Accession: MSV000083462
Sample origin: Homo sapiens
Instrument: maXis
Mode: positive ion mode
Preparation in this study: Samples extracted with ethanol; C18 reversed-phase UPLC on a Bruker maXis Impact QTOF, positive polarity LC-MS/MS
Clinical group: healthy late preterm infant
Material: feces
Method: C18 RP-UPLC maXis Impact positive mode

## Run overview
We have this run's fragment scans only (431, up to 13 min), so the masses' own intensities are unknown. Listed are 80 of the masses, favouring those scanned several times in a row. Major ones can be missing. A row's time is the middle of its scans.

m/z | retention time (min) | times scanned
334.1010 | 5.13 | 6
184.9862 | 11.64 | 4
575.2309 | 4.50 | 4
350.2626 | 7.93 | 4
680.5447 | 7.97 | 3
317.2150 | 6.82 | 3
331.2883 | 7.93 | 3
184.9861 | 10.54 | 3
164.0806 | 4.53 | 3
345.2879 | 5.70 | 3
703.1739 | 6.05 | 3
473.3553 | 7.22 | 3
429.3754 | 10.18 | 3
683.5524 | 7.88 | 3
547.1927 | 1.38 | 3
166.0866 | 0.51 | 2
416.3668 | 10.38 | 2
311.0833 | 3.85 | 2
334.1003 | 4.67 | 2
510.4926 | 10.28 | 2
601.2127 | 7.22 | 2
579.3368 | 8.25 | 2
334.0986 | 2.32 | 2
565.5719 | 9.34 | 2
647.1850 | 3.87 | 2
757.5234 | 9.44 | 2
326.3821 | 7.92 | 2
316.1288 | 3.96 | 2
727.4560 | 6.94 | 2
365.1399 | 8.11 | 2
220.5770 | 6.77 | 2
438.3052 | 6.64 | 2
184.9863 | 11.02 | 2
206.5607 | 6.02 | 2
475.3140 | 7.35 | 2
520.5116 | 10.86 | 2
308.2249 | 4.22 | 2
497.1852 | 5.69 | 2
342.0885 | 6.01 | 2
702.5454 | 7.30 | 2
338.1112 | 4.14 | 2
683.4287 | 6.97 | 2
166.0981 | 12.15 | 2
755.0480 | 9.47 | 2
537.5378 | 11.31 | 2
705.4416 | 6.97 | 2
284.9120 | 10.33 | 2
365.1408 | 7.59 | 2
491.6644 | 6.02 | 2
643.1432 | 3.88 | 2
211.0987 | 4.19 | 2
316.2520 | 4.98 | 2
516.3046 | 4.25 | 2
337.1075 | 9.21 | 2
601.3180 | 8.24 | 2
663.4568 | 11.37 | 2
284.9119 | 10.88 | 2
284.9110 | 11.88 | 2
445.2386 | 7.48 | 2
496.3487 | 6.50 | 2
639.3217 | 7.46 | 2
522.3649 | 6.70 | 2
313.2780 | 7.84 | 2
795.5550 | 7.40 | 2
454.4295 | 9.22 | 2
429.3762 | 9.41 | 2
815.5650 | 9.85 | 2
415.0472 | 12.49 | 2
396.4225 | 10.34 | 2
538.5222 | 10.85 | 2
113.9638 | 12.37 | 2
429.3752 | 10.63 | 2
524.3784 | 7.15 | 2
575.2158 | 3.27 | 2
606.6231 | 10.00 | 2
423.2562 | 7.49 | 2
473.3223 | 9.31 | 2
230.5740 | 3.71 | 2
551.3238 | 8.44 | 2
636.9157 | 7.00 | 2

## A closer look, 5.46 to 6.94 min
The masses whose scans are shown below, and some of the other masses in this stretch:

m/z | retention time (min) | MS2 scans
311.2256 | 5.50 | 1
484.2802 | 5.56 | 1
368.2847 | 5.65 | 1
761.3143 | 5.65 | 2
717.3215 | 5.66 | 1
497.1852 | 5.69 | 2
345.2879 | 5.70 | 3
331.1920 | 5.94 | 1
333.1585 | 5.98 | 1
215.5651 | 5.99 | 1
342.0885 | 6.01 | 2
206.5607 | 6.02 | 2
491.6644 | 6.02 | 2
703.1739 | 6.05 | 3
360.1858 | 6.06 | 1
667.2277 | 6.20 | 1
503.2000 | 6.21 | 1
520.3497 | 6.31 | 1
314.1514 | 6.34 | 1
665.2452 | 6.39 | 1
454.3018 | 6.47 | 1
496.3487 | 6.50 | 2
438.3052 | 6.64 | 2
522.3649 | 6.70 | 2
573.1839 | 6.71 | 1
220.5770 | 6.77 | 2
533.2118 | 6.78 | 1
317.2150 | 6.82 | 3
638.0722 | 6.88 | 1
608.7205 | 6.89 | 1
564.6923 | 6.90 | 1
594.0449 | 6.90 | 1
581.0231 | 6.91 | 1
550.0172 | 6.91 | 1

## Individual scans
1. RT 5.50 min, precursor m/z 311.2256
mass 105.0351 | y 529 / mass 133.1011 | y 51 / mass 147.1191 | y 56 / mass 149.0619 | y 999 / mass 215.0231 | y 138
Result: Tentative composition C18H31O4+. This scan alone may not settle the call.
Fragment ions:
  149.0619 = C9H9O2+
  133.1011 = C10H13+
  105.0351 = C7H5O+

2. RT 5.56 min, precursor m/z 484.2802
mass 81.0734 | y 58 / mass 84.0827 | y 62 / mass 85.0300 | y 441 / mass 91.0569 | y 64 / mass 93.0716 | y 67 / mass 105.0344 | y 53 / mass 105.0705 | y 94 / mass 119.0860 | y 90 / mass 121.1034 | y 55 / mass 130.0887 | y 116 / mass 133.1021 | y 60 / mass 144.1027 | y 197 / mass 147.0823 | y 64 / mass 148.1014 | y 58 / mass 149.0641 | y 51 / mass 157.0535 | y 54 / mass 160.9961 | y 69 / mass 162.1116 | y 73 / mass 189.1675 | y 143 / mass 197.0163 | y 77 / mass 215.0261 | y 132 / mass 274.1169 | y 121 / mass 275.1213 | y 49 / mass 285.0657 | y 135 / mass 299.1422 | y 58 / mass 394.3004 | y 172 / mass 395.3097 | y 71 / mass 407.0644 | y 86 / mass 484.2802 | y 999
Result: By mass alone: 93.0716 C7H9+, 85.0300 C4H5O2+, 84.0827 C5H10N+.

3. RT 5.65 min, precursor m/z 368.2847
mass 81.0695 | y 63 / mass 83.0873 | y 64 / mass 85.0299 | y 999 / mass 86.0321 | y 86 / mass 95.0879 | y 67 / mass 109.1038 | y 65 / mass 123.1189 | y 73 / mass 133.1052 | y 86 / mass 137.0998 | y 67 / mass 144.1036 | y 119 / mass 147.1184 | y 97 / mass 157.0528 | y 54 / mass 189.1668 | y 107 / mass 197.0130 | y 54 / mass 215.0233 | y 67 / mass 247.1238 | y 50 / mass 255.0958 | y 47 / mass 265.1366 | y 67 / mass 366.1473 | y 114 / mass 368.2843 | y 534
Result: Composition C21H38NO4+; not identified further. This scan alone may not settle the call.
Fragment ions:
  368.2843 = precursor
  147.1184 = C11H15+
  144.1036 = C7H14NO2+
  123.1189 = C9H15+
  85.0299 = C4H5O2+
  83.0873 = C6H11+
  81.0695 = C6H9+

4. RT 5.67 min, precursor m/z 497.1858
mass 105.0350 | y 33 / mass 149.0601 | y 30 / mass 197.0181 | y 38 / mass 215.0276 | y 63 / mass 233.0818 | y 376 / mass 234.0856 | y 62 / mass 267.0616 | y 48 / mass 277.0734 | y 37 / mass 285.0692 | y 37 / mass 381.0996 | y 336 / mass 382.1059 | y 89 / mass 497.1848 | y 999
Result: Likely formula C25H30O9 ([M+Na]+, ion C25H30NaO9+). Likely class: Benzene and substituted derivatives.
Fragment ions:
  497.1848 = precursor
  381.0996 = C19H18NaO7+
  277.0734 = C14H13O6+
  267.0616 = C14H12NaO4+
  233.0818 = C13H13O4+
  149.0601 = C9H9O2+
  105.0350 = C7H5O+

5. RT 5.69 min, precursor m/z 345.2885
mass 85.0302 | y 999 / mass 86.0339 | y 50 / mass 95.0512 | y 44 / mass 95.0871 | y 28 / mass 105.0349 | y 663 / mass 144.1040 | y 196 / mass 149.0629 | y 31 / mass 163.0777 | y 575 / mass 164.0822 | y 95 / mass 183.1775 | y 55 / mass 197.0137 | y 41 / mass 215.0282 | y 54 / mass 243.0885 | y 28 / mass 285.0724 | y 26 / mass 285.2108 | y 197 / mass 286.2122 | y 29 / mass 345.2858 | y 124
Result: By mass alone: 144.1040 C7H14NO2+, 85.0302 C4H5O2+.

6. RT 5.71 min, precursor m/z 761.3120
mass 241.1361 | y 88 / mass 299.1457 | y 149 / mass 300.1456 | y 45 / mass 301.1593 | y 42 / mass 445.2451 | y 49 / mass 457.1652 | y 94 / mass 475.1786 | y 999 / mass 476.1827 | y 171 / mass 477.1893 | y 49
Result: Tentative composition C39H45N4O12+. This scan alone may not settle the call.
Fragment ions:
  300.1456 = C14H22NO6+
  241.1361 = C15H17N2O+
Structure candidates for C39H44N4O12 [M+H]+, most likely first:
  Bilirubin glucuronide, C=CC1=C(C)C(=Cc2[nH]c(Cc3[nH]c(C=C4NC(=O)C(C)=C4C=C)c(C)c3CCC(=O)O)c(CCC(=O)OC3OC(C(=O)O)C(O)C(O)C3O)c2C)NC1=O, p=0.12
  mono(glucosyluronic acid)bilirubin, C=CC1=C(C)C(=Cc2[nH]c(Cc3[nH]c(C=C4NC(=O)C(C)=C4C=C)c(C)c3CCC(=O)OC3OC(C(=O)O)C(O)C(O)C3O)c(CCC(=O)O)c2C)NC1=O, p=0.07
  C=CC1=C(C)C(=Cc2[nH]c(Cc3[nH]c(C=C4NC(=O)C(C)=C4C=C)c(C)c3CCC(=O)O)c(CCC(=O)OC3C(O)OC(C(=O)O)C(O)C3O)c2C)NC1=O, p=0.07
  something else, p=0.74

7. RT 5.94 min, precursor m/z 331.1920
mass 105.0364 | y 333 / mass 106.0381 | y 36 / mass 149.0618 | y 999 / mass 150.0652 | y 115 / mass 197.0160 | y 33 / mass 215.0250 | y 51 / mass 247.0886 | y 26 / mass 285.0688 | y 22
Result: [M+Na]+ of C18H28O4; best candidate, uncertain: 2-(2-heptoxyethoxy)ethyl benzoate, CCCCCCCOCCOCCOC(=O)c1ccccc1.
Fragment ions:
  149.0618 = C9H9O2+
Structure candidates for C18H28O4 [M+Na]+, most likely first:
  2-(2-heptoxyethoxy)ethyl benzoate, CCCCCCCOCCOCCOC(=O)c1ccccc1, p=0.58
  something else, p=0.42

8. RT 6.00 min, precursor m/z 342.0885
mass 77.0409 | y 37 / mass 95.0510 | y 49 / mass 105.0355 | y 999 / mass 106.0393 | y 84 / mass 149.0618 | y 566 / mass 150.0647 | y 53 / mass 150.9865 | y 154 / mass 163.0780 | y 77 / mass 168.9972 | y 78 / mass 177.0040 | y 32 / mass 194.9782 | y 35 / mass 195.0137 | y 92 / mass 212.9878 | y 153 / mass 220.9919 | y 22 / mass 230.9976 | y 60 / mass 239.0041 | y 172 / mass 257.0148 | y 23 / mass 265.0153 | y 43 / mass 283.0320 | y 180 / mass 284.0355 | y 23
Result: Unknown.

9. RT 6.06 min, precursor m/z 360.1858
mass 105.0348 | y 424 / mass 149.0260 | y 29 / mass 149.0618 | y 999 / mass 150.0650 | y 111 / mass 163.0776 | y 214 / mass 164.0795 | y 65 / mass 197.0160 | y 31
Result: Tentative composition C20H26NO5+.
Fragment ions:
  149.0618 = C9H9O2+
  105.0348 = C7H5O+

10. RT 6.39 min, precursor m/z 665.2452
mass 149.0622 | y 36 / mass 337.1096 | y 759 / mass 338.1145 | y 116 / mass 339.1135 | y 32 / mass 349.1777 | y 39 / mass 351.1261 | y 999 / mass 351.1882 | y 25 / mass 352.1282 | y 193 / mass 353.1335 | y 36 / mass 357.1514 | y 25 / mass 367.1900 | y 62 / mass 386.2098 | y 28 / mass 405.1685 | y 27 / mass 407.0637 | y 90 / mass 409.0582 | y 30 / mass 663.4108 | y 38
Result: Ranked ion formulas (unconfirmed): C32H41O15+, score 0.50.

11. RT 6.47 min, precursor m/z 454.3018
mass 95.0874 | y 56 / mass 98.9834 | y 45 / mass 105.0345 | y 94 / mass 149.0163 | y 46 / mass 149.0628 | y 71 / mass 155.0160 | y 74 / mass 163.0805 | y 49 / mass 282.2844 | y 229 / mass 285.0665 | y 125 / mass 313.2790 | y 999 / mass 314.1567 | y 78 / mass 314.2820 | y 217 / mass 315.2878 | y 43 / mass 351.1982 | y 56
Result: Neutral losses: C2H8NO4P to 313.2790. By mass alone: 95.0874 C7H11+.

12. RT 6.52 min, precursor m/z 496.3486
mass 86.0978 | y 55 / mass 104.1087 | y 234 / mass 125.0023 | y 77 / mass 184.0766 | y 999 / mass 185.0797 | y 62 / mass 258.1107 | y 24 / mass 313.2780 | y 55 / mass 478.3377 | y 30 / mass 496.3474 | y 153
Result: By mass alone: 104.1087 C5H14NO+, 86.0978 C5H12N+.

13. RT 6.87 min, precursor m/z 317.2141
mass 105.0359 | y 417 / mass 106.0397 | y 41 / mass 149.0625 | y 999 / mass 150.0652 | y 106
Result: Ranked ion formulas (unconfirmed): C17H33O3S+, score 0.22.

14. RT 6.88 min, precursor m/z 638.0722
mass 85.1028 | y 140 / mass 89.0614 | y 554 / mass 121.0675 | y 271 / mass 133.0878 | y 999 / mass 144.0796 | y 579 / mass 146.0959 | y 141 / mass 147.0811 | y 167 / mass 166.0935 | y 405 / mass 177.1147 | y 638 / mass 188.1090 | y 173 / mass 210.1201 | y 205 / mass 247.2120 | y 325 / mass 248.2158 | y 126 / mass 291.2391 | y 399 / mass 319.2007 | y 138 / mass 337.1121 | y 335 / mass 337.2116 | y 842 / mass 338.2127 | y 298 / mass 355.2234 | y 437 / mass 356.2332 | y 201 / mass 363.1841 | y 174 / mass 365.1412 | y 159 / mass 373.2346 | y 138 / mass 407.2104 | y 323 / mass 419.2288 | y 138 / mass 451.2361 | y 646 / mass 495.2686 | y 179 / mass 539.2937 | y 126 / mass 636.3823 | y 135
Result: By mass alone: 89.0614 C4H9O2+, 85.1028 C6H13+.

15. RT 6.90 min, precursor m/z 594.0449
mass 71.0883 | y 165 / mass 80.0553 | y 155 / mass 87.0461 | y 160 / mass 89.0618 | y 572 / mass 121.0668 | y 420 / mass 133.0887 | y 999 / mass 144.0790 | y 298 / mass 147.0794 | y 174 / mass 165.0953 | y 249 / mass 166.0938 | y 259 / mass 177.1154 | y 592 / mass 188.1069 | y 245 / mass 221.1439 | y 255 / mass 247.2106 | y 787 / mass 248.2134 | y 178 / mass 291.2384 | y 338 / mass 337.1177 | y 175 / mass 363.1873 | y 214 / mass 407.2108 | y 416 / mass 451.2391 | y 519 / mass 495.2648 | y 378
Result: By mass alone: 89.0618 C4H9O2+, 87.0461 C4H7O2+.

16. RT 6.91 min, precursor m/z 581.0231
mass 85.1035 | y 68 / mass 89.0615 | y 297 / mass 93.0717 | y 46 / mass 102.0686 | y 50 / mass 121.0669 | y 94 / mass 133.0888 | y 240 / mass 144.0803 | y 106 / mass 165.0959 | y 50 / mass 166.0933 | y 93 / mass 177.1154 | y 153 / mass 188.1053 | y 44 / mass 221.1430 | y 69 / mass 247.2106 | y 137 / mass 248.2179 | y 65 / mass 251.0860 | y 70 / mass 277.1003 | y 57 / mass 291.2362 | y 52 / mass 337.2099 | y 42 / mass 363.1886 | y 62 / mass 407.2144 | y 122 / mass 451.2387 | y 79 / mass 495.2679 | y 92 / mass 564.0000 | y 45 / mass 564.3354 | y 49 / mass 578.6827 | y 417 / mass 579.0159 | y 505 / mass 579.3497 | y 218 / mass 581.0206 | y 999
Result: By mass alone: 93.0717 C7H9+, 89.0615 C4H9O2+.

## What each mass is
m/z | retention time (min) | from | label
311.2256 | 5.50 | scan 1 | tentatively C18H31O4+
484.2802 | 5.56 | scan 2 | unknown
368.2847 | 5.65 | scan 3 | probably C21H38NO4+
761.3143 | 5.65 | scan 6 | tentatively C39H45N4O12+
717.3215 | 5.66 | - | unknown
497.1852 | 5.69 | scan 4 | probably C25H30O9 [M+Na]+
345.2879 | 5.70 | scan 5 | unknown
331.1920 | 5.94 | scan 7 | tentatively 2-(2-heptoxyethoxy)ethyl benzoate, C18H28O4 [M+Na]+, usually a lab contaminant
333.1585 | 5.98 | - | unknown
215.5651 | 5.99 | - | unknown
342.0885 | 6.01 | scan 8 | unknown
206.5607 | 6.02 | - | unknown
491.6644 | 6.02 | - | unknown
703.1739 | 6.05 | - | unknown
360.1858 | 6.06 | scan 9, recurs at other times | tentatively C20H26NO5+ (perhaps background, or a peak's tail)
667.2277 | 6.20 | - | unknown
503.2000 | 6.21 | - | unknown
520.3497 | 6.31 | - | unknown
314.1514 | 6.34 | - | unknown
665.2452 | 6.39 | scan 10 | unknown
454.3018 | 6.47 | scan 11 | unknown
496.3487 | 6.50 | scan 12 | unknown
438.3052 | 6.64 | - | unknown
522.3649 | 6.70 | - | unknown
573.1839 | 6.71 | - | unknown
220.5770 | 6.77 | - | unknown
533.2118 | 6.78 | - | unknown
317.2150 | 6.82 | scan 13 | unknown
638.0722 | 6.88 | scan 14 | unknown
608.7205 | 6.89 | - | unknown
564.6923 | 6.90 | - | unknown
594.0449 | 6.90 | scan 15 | unknown
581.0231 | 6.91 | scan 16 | unknown
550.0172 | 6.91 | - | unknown